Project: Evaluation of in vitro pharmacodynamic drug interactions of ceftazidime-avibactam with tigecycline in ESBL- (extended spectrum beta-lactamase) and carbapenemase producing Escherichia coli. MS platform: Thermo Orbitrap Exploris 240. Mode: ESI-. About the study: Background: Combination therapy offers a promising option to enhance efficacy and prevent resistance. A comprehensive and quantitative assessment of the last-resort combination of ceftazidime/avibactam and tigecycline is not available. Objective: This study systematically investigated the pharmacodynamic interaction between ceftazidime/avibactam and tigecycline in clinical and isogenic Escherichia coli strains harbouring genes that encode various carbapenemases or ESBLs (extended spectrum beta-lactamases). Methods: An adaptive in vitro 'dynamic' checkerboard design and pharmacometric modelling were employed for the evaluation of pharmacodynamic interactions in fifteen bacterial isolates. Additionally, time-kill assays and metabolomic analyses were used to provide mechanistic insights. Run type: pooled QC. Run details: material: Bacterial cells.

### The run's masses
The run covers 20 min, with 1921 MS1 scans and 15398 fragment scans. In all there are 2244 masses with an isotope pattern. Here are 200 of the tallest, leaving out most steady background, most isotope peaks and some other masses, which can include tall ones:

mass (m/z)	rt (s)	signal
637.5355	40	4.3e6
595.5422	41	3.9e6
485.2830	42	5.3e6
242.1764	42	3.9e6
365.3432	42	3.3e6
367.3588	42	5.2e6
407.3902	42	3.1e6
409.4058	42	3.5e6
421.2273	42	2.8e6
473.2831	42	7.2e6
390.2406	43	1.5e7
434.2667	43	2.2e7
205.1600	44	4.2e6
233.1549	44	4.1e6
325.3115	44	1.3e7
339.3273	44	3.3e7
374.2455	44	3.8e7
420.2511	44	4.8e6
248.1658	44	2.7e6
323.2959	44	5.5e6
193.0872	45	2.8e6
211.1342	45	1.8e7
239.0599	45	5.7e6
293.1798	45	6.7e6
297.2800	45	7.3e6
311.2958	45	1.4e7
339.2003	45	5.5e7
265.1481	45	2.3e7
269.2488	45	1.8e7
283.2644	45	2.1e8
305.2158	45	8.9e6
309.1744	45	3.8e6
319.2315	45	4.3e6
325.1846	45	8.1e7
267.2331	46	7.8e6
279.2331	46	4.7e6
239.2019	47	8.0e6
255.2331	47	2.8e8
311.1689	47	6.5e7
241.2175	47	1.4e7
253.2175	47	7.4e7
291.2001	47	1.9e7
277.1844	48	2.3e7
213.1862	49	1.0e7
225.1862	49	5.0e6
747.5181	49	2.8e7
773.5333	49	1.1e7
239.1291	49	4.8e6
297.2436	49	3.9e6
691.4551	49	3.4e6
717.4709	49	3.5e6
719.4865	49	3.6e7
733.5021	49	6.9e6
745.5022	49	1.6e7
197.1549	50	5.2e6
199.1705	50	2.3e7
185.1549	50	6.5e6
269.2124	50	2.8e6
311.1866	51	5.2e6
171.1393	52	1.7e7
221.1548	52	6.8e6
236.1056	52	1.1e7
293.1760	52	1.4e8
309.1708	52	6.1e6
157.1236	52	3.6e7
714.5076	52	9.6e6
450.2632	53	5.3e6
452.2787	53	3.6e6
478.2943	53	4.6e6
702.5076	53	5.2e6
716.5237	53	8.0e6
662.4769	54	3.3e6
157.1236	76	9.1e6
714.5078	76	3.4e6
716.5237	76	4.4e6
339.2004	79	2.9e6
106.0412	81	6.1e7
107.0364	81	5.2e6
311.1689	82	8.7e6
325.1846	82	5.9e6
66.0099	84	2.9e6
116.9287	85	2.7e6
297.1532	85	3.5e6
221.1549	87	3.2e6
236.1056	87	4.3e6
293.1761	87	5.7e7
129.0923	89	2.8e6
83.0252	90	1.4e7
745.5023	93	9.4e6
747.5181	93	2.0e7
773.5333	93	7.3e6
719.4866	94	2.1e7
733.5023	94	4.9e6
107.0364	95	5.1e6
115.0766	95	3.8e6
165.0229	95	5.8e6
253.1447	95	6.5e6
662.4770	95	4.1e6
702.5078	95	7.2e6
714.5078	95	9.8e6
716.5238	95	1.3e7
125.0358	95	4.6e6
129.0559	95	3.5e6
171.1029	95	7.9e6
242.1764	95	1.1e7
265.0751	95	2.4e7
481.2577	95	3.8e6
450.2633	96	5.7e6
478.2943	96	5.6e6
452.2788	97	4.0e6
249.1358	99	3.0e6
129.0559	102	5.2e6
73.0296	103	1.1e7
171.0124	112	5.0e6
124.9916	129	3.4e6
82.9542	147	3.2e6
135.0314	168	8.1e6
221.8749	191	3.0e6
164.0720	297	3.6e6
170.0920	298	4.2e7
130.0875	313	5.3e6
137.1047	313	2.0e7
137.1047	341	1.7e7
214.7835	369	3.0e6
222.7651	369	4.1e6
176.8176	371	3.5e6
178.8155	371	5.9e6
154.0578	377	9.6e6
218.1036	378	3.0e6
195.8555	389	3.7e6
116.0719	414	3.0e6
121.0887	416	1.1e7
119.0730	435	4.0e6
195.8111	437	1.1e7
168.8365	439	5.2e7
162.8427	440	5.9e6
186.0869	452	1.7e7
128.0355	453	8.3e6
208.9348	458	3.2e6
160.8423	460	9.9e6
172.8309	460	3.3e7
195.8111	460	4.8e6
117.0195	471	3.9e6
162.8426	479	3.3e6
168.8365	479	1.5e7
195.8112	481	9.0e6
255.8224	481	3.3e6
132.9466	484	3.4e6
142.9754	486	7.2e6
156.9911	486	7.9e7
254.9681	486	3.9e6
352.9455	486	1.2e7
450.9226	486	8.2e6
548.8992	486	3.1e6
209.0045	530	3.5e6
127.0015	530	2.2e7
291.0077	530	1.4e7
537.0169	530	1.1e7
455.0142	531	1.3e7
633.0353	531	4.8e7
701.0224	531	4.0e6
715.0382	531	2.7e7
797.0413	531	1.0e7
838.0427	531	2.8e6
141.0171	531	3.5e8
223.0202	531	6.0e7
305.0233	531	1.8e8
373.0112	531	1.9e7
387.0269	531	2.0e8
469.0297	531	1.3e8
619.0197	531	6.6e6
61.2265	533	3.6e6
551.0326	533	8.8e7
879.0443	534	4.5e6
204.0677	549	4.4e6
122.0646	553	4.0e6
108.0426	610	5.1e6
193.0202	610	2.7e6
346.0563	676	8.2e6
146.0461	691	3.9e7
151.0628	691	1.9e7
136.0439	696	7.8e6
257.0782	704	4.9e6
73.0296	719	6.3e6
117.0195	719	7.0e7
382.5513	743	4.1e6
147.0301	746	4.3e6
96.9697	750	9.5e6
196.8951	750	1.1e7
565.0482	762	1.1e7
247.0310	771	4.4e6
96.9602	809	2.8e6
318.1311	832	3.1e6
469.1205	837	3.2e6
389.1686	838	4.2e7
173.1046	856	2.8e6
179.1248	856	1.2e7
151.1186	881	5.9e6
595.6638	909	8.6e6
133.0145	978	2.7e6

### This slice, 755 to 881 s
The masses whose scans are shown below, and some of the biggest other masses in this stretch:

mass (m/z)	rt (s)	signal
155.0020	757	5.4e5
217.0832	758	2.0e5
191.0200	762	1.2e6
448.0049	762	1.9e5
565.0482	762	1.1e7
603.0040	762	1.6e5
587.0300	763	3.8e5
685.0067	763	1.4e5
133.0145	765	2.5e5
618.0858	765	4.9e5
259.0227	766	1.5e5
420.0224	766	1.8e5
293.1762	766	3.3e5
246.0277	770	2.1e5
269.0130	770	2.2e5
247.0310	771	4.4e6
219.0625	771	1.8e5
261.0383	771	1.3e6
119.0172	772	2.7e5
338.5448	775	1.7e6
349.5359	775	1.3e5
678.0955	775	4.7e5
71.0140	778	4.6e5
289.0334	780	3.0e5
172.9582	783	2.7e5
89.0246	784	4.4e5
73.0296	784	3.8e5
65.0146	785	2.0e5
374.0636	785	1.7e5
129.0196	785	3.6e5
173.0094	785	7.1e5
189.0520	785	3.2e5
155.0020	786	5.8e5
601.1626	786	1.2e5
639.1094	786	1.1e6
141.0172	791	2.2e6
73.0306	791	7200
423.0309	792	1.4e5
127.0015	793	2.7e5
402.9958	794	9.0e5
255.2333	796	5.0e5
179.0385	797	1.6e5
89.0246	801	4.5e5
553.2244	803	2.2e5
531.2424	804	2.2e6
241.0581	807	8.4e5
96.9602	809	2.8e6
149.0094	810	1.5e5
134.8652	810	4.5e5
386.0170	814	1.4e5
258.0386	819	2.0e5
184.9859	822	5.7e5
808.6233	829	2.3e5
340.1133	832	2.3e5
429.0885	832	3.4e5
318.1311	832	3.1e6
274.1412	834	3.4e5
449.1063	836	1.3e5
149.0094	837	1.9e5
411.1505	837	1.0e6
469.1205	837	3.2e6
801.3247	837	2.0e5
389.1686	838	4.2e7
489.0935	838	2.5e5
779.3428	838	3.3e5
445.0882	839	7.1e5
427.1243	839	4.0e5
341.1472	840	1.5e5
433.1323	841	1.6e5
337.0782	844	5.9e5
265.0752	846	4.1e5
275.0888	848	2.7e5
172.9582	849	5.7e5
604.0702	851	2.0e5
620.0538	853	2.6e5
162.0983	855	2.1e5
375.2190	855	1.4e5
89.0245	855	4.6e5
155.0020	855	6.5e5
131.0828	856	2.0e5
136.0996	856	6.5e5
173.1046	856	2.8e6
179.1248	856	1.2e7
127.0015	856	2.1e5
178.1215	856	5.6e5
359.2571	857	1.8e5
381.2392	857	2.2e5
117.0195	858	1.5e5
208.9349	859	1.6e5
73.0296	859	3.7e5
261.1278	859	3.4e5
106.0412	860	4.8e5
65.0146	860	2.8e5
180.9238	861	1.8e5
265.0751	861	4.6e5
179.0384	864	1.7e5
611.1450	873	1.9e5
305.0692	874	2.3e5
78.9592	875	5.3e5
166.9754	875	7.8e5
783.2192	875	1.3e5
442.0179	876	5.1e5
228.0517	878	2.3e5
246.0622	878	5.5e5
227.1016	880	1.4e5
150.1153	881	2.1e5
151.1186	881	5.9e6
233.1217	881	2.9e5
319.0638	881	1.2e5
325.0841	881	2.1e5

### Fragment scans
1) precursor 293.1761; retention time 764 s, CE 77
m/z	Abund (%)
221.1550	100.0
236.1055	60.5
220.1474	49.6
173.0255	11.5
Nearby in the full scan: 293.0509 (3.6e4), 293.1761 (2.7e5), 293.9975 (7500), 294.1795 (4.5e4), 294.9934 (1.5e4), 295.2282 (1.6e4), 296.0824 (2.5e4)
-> Ion C17H25O4-, likely [M-H]- of C17H26O4; structure open. Estimated probability 0.97.
Peak formulas, by exact mass:
  220.1474 = C14H20O2-•
  221.1550 = C14H21O2- (loss of C3H4O2)
  236.1055 = C13H16O4-•
Candidates for C17H26O4 [M-H]-, with the chance of each:
  CC(C)(C)C1=CC(O)(CCC(=O)O)C=C(C(C)(C)C)C1=O, p=0.36
  CCOC(=O)C1=CC(O)(C(C)(C)C)C(=O)C(C(C)(C)C)=C1, p=0.04
  (3,5-ditert-butyl-4-hydroxyphenyl) 3-hydroxypropanoate, CC(C)(C)c1cc(OC(=O)CCO)cc(C(C)(C)C)c1O, p=0.04
  none of these, p=0.56

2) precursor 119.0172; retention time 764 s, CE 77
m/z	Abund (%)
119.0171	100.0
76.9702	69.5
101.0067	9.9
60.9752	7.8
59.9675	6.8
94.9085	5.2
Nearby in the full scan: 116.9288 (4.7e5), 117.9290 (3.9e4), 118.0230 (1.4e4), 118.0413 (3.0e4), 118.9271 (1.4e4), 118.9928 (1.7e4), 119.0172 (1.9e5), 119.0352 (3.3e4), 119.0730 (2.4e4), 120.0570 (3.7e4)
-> Tentative composition C4H7O2S-. Estimated probability 0.51. Likely class: Sulfonyls.
Peak formulas, by exact mass:
  60.9752 = CHOS- (loss of C3H6O)
  76.9702 = CHO2S- (loss of C3H6)
  101.0067 = C4H5OS- (loss of H2O)
  119.0171 = C4H7O2S- precursor

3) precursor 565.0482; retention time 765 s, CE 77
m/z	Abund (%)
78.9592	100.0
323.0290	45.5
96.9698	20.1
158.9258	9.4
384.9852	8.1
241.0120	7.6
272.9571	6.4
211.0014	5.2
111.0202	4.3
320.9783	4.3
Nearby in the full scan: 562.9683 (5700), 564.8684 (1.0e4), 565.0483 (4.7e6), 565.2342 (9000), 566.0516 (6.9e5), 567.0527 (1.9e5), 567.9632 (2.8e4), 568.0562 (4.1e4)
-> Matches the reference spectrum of Uridine diphosphate glucose. Formula C15H24N2O17P2, ion [M-H]-, structure O=c1ccn(C2OC(COP(=O)(O)OP(=O)(O)OC3OC(CO)C(O)C(O)C3O)C(O)C2O)c(=O)[nH]1. No standard was run, so an isomer is possible. Belongs to Nucleosides, nucleotides, and analogues / Pyrimidine nucleotides.
Peak formulas, by exact mass:
  78.9592 = O3P-
  96.9698 = H2O4P-
  111.0202 = C4H3N2O2-
  211.0014 = C5H8O7P-
  241.0120 = C6H10O8P-
  272.9571 = C5H7O9P2-
  320.9783 = C6H11O11P2-
  323.0290 = C9H12N2O9P-
  384.9852 = C9H11N2O11P2-

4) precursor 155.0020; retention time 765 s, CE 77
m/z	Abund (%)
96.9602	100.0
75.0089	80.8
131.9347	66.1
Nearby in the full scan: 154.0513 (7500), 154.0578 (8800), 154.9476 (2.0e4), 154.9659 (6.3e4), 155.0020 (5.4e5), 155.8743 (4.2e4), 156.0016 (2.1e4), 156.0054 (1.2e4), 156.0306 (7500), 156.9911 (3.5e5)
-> Ion formula C3H7O5S-; adduct and structure open. Estimated probability 0.93.
Peak formulas, by exact mass:
  75.0089 = C2H3O3- (loss of CH4O2S)
  96.9602 = HO4S- (loss of C3H6O)

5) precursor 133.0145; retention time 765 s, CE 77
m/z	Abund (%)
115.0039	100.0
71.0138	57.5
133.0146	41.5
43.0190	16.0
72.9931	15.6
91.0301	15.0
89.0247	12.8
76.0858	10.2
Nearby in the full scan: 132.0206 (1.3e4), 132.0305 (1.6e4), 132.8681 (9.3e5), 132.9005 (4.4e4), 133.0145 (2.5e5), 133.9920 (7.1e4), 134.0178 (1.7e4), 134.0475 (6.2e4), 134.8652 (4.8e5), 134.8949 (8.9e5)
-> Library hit: Malic acid; C4H6O5; [M-H]-; O=C(O)CC(O)C(=O)O. Belongs to Organic acids and derivatives > Hydroxy acids and derivatives.
Peak formulas, by exact mass:
  43.0190 = C2H3O- (loss of C2H2O4)
  71.0138 = C3H3O2- (loss of CH2O3)
  72.9931 = C2HO3- (loss of C2H4O2)
  89.0247 = C3H5O3- (loss of CO2)
  115.0039 = C4H3O4- (loss of H2O)
  133.0146 = C4H5O5- precursor

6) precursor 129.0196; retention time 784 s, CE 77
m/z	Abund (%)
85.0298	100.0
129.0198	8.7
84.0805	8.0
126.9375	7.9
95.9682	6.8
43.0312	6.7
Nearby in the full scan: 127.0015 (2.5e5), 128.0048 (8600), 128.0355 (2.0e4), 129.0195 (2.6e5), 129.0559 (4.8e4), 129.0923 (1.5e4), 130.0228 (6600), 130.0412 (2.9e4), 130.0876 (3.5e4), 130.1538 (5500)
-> Ion C5H5O4-, likely [M-H]- of C5H6O4; structure open. Estimated probability 0.84.
Peak formulas, by exact mass:
  85.0298 = C4H5O2- (loss of CO2)
  129.0198 = C5H5O4- precursor

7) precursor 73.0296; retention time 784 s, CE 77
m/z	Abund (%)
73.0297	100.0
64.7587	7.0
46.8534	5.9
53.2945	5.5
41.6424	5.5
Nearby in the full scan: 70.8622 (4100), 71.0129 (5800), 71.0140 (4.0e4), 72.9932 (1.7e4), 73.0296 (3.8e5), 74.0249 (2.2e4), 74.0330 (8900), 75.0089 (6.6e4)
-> Tentative composition C3H5O2-. This scan alone may not settle the call.

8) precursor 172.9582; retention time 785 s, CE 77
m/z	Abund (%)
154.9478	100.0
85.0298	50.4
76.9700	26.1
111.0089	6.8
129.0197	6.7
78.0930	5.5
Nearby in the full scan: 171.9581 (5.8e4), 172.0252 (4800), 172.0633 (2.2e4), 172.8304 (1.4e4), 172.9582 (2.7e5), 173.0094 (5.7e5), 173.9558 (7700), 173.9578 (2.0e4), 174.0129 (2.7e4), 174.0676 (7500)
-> Reads as inorganic or metal-containing ion. Estimated probability 0.80. The spectrum may be mixed.

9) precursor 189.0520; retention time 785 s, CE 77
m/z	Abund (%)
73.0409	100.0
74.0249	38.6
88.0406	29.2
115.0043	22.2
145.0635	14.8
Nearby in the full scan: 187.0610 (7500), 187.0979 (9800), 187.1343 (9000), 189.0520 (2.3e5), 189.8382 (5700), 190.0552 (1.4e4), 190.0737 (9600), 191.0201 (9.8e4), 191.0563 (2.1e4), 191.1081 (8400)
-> Ion formula C6H9N2O5-; adduct and structure open. Estimated probability 1.00. Likely class: Carboxylic acids and derivatives.
Peak formulas, by exact mass:
  73.0409 = C2H5N2O-
  74.0249 = C2H4NO2-
  88.0406 = C3H6NO2-
  115.0043 = C4H3O4- (loss of C2H6N2O)

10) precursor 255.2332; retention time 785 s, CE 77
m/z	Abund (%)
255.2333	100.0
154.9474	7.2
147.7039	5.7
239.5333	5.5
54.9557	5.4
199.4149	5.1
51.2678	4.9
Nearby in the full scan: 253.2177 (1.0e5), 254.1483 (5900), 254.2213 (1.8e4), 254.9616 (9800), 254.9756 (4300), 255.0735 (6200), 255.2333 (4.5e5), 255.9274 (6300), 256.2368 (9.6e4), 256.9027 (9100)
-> Ion formula C16H31O2-; adduct and structure open. This scan alone may not settle the call.

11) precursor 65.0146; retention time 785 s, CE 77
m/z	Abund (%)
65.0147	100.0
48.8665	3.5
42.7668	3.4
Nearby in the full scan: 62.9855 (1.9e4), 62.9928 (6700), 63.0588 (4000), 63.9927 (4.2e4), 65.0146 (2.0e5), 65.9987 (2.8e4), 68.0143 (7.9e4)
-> Ion formula C3HN2-; adduct and structure open. This scan alone may not settle the call.

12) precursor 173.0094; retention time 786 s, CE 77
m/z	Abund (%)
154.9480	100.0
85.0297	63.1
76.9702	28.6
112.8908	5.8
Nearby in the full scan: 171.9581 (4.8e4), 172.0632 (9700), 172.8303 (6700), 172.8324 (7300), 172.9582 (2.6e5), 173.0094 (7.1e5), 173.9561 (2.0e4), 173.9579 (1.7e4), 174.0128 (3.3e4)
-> Ion formula C6H5O6-; adduct and structure open. Much of the strong signal is not assigned to this ion.

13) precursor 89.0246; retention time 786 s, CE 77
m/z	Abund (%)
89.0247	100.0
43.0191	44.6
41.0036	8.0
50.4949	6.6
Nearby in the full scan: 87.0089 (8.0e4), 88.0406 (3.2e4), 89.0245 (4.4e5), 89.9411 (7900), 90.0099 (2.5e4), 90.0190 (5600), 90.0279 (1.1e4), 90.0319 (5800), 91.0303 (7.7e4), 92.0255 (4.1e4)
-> Ion formula C3H5O3-; adduct and structure open. Estimated probability 1.00.
Peak formulas, by exact mass:
  41.0036 = C2HO- (loss of CH4O2)
  43.0191 = C2H3O- (loss of CH2O2)
  89.0247 = C3H5O3- precursor

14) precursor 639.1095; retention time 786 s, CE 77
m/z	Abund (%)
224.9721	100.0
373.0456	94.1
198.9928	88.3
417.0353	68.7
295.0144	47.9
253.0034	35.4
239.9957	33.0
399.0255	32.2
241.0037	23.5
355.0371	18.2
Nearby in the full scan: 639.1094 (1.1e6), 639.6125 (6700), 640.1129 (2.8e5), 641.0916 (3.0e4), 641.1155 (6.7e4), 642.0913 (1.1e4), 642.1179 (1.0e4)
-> Tentative composition C26H23N8O8S2-. This scan alone may not settle the call. Estimated probability 0.70.
Peak formulas, by exact mass:
  241.0037 = C7H5N4O4S-

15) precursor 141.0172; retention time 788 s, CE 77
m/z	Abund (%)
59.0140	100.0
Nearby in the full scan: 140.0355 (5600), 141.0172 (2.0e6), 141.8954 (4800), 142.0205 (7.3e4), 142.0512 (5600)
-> Tentative composition C4H6NaO4-. This ion alone may not settle the call. Estimated probability 0.87.
Peak formulas, by exact mass:
  59.0140 = C2H3O2- (loss of C2H3NaO2)

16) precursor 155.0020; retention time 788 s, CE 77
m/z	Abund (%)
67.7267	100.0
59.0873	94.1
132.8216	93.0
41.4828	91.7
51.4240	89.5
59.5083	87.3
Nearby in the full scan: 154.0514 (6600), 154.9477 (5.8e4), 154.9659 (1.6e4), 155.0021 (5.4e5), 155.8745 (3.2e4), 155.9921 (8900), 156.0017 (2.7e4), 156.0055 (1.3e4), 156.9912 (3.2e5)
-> Ion formula C3H7O5S-; adduct and structure open. This scan alone may not settle the call. Much of the strong signal is not assigned to this ion.

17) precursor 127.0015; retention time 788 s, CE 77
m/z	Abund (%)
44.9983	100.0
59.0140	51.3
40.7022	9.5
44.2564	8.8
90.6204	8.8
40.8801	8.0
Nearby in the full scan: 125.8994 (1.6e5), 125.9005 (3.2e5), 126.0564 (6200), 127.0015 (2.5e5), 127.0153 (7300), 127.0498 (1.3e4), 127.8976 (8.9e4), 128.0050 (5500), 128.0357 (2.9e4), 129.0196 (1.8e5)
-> Reads as salt cluster ion (C3H4O4Na-). Estimated probability 0.97.

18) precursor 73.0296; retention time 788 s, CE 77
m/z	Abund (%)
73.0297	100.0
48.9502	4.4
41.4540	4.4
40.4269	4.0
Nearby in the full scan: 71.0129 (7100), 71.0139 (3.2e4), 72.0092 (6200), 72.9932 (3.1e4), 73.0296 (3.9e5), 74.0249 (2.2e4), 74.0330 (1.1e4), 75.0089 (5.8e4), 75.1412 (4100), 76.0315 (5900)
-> Ion formula C3H5O2-; adduct and structure open. This scan alone may not settle the call.

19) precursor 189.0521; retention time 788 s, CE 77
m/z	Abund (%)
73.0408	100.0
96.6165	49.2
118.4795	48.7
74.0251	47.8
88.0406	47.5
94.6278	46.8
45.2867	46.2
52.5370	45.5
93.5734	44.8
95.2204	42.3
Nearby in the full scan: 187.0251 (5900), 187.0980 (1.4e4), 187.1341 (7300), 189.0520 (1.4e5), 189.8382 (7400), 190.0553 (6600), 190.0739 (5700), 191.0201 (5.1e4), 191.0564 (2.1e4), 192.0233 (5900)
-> Tentatively Glycyl-dl-aspartic acid, NCC(=O)NC(CC(=O)O)C(=O)O or a related isomer (C6H10N2O5, [M-H]-). Much of the strong signal is not assigned to this ion.

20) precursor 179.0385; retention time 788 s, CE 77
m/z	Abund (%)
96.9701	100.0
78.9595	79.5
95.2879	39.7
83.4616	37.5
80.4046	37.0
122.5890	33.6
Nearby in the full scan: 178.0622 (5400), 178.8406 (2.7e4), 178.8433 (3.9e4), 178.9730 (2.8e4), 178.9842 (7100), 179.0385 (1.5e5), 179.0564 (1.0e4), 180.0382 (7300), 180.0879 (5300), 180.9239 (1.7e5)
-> Reads as inorganic or metal-containing ion. This scan alone may not settle the call. Estimated probability 0.78.

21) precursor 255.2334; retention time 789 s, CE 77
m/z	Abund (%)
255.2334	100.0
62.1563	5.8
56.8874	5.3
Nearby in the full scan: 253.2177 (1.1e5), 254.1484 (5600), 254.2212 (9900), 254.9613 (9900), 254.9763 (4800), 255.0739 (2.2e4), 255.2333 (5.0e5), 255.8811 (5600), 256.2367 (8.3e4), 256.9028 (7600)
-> Tentative composition C16H31O2-. This scan alone may not settle the call.

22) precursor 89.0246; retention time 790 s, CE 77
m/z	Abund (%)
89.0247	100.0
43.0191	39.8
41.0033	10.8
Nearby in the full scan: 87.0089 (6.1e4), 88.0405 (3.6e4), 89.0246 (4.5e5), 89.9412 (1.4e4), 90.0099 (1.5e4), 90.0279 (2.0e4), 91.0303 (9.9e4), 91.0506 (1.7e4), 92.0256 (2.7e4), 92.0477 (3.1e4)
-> Ion formula C3H5O3-; adduct and structure open. Estimated probability 1.00.
Peak formulas, by exact mass:
  41.0033 = C2HO- (loss of CH4O2)
  43.0191 = C2H3O- (loss of CH2O2)
  89.0247 = C3H5O3- precursor

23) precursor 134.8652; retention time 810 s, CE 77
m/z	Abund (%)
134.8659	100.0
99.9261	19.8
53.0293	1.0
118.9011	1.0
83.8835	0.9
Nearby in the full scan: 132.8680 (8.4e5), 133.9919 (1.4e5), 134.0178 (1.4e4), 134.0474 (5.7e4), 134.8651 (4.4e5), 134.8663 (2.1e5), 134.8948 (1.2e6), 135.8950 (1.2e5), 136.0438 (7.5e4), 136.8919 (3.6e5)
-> Reads as inorganic or metal-containing ion. Estimated probability 0.65. The spectrum may be mixed.

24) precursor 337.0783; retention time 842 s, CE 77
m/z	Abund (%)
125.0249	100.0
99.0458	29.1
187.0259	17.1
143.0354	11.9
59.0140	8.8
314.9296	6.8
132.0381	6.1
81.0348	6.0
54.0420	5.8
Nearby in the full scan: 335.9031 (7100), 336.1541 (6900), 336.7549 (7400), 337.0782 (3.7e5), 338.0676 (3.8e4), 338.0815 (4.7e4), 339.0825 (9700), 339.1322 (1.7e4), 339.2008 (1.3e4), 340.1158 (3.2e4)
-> Ion C12H17O11-, likely [M-H]- of C12H18O11; structure open. Estimated probability 0.98.
Peak formulas, by exact mass:
  59.0140 = C2H3O2-
  81.0348 = C5H5O-
  99.0458 = C5H7O2-
  125.0249 = C6H5O3-
  143.0354 = C6H7O4-
  187.0259 = C7H7O6-
Candidates for C12H18O11 [M-H]-, with the chance of each:
  O=C(O)CC(CC(=O)O)(CC(=O)O)OC1OCC(O)C(O)C1O (in silico), p=0.15
  none of these, p=0.85

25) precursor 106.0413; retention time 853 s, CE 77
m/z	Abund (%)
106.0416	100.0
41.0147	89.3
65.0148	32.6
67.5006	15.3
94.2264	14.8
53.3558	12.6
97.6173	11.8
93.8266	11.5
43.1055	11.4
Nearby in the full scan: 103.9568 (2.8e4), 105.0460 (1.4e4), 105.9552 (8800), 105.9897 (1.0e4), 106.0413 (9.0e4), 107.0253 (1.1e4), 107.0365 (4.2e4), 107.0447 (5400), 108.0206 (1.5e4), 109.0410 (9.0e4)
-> Ion C5H4N3-, likely [M-H]- of C5H5N3; structure open. Estimated probability 0.89.
Peak formulas, by exact mass:
  65.0148 = C3HN2- (loss of C2H3N)
  106.0416 = C5H4N3- precursor
Candidates for C5H5N3 [M-H]-, with the chance of each:
  5-ethynyl-1H-imidazol-2-amine, C#Cc1cnc(N)[nH]1, p=0.10
  CC(CC#N)=NC#N (in silico), p=0.04
  none of these, p=0.86

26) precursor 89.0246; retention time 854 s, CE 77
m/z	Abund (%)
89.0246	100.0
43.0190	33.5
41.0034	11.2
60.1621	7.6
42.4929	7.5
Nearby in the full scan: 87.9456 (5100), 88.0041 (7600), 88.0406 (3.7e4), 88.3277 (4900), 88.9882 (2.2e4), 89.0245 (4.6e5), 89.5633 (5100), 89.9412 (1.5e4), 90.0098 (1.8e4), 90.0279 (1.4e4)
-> Ion formula C3H5O3-; adduct and structure open. Estimated probability 1.00.
Peak formulas, by exact mass:
  41.0034 = C2HO- (loss of CH4O2)
  43.0190 = C2H3O- (loss of CH2O2)
  89.0246 = C3H5O3- precursor

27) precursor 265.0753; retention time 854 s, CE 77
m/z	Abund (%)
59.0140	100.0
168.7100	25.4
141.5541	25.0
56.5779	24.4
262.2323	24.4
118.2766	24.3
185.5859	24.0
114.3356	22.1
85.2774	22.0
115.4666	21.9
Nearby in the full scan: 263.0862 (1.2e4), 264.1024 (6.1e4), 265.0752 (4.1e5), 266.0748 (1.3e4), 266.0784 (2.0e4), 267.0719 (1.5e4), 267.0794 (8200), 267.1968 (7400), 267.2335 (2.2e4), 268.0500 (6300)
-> Ion formula C10H17O6S-; adduct and structure open. This scan alone may not settle the call. Much of the strong signal is not assigned to this ion.

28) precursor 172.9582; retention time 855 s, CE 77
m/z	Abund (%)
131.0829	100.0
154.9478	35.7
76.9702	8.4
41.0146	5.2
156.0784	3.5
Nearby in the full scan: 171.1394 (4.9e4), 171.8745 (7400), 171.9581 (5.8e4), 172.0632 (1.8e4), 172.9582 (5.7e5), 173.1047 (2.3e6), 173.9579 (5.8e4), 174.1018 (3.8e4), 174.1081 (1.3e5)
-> Ion formula C2H5O5S2-; adduct and structure open. This scan alone may not settle the call. Much of the strong signal is not assigned to this ion. The spectrum may be mixed.

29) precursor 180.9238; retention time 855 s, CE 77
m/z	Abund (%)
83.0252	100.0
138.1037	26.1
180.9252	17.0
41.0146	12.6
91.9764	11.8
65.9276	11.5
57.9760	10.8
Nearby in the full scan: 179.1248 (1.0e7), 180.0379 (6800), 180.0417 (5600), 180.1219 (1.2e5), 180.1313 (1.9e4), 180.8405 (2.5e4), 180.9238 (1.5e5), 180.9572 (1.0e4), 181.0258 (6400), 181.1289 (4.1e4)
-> Unknown.

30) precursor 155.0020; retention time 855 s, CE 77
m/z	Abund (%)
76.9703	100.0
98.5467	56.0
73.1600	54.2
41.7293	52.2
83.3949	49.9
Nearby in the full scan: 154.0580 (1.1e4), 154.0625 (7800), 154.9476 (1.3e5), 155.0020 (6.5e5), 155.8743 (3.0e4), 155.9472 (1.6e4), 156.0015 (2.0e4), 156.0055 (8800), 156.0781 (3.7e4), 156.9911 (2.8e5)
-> Tentative composition C3H7O5S-. This scan alone may not settle the call.

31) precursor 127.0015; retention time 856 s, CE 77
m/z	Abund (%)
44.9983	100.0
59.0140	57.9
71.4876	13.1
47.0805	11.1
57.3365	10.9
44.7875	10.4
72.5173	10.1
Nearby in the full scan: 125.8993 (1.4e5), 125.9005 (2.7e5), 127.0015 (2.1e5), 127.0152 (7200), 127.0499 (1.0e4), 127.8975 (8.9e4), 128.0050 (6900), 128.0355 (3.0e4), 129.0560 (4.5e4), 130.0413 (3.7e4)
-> Reads as salt cluster ion (C3H4O4Na-). Estimated probability 0.97.

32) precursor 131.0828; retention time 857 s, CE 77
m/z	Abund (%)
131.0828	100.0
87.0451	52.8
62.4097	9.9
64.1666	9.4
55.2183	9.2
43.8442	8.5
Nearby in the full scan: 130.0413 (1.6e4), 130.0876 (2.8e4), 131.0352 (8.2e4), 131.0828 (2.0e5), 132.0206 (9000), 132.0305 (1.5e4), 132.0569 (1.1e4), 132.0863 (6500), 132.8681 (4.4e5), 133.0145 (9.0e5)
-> Ion C5H11N2O2-, likely [M-H]- of C5H12N2O2; structure open. This scan alone may not settle the call. Estimated probability 0.83.
Peak formulas, by exact mass:
  87.0451 = C4H7O2- (loss of CH4N2)
  131.0828 = C5H11N2O2- precursor

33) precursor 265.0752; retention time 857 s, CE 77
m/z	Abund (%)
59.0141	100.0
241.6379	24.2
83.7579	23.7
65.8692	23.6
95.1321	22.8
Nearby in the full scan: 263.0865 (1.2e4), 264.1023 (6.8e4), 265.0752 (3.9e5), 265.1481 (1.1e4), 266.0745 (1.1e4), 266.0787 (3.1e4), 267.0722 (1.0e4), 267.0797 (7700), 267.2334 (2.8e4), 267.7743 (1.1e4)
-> Ion formula C10H17O6S-; adduct and structure open. This scan alone may not settle the call. Estimated probability 0.90.
Peak formulas, by exact mass:
  59.0141 = C2H3O2-

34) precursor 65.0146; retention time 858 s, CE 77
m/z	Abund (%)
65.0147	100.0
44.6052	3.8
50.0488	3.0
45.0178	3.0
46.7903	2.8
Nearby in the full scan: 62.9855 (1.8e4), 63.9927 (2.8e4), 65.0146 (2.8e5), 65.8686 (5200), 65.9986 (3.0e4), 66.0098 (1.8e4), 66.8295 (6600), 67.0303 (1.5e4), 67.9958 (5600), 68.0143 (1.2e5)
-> Ion formula C3HN2-; adduct and structure open. This ion alone may not settle the call.

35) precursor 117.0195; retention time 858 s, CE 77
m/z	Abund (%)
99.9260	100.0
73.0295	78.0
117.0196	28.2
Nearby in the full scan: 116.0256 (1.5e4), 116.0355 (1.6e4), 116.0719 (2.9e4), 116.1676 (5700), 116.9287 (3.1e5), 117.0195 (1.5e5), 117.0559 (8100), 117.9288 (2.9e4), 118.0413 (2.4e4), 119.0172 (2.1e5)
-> Ion formula C4H5O4-; adduct and structure open. The spectrum may be mixed.

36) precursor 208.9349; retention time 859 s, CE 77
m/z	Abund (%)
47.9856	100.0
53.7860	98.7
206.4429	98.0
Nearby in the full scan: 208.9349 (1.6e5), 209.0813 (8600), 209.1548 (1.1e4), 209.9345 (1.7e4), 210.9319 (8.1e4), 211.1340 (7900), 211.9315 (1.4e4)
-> Tentative composition C2H6ClO5S2-. This ion alone may not settle the call. Much of the strong signal is not assigned to this ion.

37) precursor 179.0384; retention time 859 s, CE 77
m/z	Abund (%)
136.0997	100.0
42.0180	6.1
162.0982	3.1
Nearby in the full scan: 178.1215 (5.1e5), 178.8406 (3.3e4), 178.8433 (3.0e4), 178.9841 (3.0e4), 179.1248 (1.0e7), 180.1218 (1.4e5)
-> Tentative composition C6H11O4S-. This ion alone may not settle the call. Much of the strong signal is not assigned to this ion. The spectrum may be mixed.

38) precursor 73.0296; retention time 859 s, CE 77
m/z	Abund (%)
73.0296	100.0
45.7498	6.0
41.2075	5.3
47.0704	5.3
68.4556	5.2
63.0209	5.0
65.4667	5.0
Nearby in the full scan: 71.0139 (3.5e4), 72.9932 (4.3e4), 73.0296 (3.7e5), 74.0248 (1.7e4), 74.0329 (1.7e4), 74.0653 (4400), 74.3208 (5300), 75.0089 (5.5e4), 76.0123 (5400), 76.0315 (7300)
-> Ion formula C3H5O2-; adduct and structure open. This scan alone may not settle the call.

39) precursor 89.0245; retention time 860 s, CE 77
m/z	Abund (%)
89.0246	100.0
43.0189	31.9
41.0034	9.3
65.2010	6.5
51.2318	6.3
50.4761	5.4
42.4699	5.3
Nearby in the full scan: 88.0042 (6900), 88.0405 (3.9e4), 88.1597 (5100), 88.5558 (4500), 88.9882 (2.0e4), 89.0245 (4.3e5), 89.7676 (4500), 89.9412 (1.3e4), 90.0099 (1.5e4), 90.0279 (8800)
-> Ion formula C3H5O3-; adduct and structure open. Estimated probability 1.00.
Peak formulas, by exact mass:
  41.0034 = C2HO- (loss of CH4O2)
  43.0189 = C2H3O- (loss of CH2O2)
  89.0246 = C3H5O3- precursor

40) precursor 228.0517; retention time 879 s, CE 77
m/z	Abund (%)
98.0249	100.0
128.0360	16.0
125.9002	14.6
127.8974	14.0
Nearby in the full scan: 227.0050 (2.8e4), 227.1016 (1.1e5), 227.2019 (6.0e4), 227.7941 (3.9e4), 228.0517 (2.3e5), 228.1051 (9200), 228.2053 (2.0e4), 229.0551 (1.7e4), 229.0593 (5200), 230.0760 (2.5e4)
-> Ion C9H10NO6-, likely [M-H]- of C9H11NO6; structure open. Estimated probability 0.99. Likely class: Carboxylic acids and derivatives.
Peak formulas, by exact mass:
  98.0249 = C4H4NO2-
  128.0360 = C5H6NO3-
Candidates for C9H11NO6 [M-H]-, with the chance of each:
  2-(2,5-dioxopyrrolidin-1-yl)pentanedioic acid, O=C(O)CCC(C(=O)O)N1C(=O)CCC1=O, p=0.48
  none of these, p=0.52

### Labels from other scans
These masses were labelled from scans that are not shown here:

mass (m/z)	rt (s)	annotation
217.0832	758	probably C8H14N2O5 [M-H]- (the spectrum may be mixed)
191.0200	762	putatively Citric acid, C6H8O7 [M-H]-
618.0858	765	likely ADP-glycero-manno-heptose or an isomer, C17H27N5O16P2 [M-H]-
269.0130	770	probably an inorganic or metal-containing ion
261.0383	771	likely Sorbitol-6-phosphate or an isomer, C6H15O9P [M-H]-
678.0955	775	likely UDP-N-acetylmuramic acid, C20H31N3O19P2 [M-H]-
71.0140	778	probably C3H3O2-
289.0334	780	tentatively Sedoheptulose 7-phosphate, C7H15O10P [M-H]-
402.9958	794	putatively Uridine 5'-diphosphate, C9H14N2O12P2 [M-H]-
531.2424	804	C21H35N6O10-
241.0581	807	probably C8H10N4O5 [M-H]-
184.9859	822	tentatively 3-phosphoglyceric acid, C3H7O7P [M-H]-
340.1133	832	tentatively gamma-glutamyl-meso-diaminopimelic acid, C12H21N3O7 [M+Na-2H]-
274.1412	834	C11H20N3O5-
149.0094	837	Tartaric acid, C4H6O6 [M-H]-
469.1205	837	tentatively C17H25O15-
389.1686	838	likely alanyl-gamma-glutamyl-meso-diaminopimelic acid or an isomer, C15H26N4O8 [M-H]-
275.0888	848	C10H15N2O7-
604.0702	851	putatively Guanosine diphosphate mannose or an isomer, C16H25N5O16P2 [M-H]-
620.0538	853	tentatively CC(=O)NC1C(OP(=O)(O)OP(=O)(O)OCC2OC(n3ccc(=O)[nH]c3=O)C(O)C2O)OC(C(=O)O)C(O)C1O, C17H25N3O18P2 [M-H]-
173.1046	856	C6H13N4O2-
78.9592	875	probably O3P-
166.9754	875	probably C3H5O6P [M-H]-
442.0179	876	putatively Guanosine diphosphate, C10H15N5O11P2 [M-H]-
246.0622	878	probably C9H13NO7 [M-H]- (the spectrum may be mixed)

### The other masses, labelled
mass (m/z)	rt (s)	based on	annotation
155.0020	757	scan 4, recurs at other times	C3H7O5S- (perhaps background, or a peak's tail)
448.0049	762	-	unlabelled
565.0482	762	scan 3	putatively Uridine diphosphate glucose or an isomer, C15H24N2O17P2 [M-H]-
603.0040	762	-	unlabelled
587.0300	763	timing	probably [M+Na-2H]- of the molecule that gives 565.0482 (putatively Uridine diphosphate glucose or an isomer)
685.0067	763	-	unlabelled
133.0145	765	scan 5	putatively Malic acid, C4H6O5 [M-H]-
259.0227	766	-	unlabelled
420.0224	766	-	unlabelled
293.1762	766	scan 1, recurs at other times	probably C17H26O4 [M-H]- (perhaps background, or a peak's tail)
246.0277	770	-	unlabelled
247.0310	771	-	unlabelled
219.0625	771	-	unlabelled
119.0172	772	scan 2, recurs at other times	tentatively C4H7O2S- (perhaps background, or a peak's tail)
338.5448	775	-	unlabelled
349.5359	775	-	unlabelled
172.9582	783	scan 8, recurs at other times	probably an inorganic or metal-containing ion (perhaps background, or a peak's tail)
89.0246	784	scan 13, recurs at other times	C3H5O3- (perhaps background, or a peak's tail)
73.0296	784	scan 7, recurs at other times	tentatively C3H5O2- (perhaps background, or a peak's tail)
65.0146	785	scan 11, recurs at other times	probably C3HN2- (perhaps background, or a peak's tail)
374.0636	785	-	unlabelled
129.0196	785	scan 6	probably C5H6O4 [M-H]-
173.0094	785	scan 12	probably C6H5O6- (the spectrum may be mixed)
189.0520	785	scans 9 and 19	tentatively Glycyl-dl-aspartic acid or an isomer, C6H10N2O5 [M-H]- (the spectrum may be mixed)
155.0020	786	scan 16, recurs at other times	probably C3H7O5S- (the spectrum may be mixed) (perhaps background, or a peak's tail)
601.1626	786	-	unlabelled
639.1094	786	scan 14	tentatively C26H23N8O8S2-
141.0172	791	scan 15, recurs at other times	tentatively C4H6NaO4- (perhaps background, or a peak's tail)
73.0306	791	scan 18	probably C3H5O2-
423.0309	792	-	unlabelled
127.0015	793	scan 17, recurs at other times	probably a salt cluster ion (perhaps background, or a peak's tail)
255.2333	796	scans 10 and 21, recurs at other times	probably C16H31O2- (perhaps background, or a peak's tail)
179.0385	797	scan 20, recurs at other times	probably an inorganic or metal-containing ion (perhaps background, or a peak's tail)
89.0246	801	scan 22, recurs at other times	C3H5O3- (perhaps background, or a peak's tail)
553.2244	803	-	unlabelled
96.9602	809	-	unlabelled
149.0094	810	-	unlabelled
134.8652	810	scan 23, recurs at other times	probably an inorganic or metal-containing ion (perhaps background, or a peak's tail)
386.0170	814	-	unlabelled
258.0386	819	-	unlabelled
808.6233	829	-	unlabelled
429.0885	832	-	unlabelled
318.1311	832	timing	probably [M-H]- of the molecule that gives 340.1133 (tentatively gamma-glutamyl-meso-diaminopimelic acid)
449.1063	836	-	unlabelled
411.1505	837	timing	probably [M+Na-2H]- of the molecule that gives 389.1686 (C15H26N4O8)
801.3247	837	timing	probably [2M+Na-2H]- of the molecule that gives 389.1686 (C15H26N4O8)
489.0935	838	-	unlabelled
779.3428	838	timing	probably [2M-H]- of the molecule that gives 389.1686 (C15H26N4O8)
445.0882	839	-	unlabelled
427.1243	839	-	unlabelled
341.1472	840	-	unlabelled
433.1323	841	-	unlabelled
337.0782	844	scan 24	probably C12H18O11 [M-H]-
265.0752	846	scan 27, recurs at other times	probably C10H17O6S- (the spectrum may be mixed) (perhaps background, or a peak's tail)
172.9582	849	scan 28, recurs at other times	probably C2H5O5S2- (the spectrum may be mixed) (perhaps background, or a peak's tail)
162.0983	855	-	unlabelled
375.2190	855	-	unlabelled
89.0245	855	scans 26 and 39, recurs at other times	C3H5O3- (perhaps background, or a peak's tail)
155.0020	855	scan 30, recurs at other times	tentatively C3H7O5S- (perhaps background, or a peak's tail)
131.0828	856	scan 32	probably C5H12N2O2 [M-H]-
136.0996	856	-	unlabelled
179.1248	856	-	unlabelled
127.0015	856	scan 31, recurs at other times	probably a salt cluster ion (perhaps background, or a peak's tail)
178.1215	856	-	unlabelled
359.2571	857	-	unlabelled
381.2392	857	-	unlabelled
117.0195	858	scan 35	probably C4H5O4- (the spectrum may be mixed)
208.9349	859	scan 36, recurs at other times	tentatively C2H6ClO5S2- (the spectrum may be mixed) (perhaps background, or a peak's tail)
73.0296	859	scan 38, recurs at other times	probably C3H5O2- (perhaps background, or a peak's tail)
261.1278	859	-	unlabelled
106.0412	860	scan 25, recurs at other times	probably C5H5N3 [M-H]- (perhaps background, or a peak's tail)
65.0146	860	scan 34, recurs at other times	probably C3HN2- (perhaps background, or a peak's tail)
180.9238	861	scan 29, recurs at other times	unlabelled (perhaps background, or a peak's tail)
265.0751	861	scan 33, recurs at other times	probably C10H17O6S- (perhaps background, or a peak's tail)
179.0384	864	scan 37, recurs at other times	tentatively C6H11O4S- (the spectrum may be mixed) (perhaps background, or a peak's tail)
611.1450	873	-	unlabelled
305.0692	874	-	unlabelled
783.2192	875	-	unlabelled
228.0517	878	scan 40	probably C9H11NO6 [M-H]-
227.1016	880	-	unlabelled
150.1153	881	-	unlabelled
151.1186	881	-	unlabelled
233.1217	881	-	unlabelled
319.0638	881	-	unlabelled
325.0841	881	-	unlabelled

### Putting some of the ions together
- At 762 s, 2 masses probably come from one molecule, putatively Uridine diphosphate glucose or an isomer (C15H24N2O17P2): 565.0482 [M-H]- and 587.0300 [M+Na-2H]-.
- At 832 s, 2 masses probably come from one molecule, tentatively gamma-glutamyl-meso-diaminopimelic acid (C12H21N3O7): 340.1133 [M+Na-2H]- and 318.1311 [M-H]-.
- At 838 s, 4 masses probably come from one molecule, likely alanyl-gamma-glutamyl-meso-diaminopimelic acid or an isomer (C15H26N4O8): 389.1686 [M-H]-, 411.1505 [M+Na-2H]-, 779.3428 [2M-H]- and 801.3247 [2M+Na-2H]-.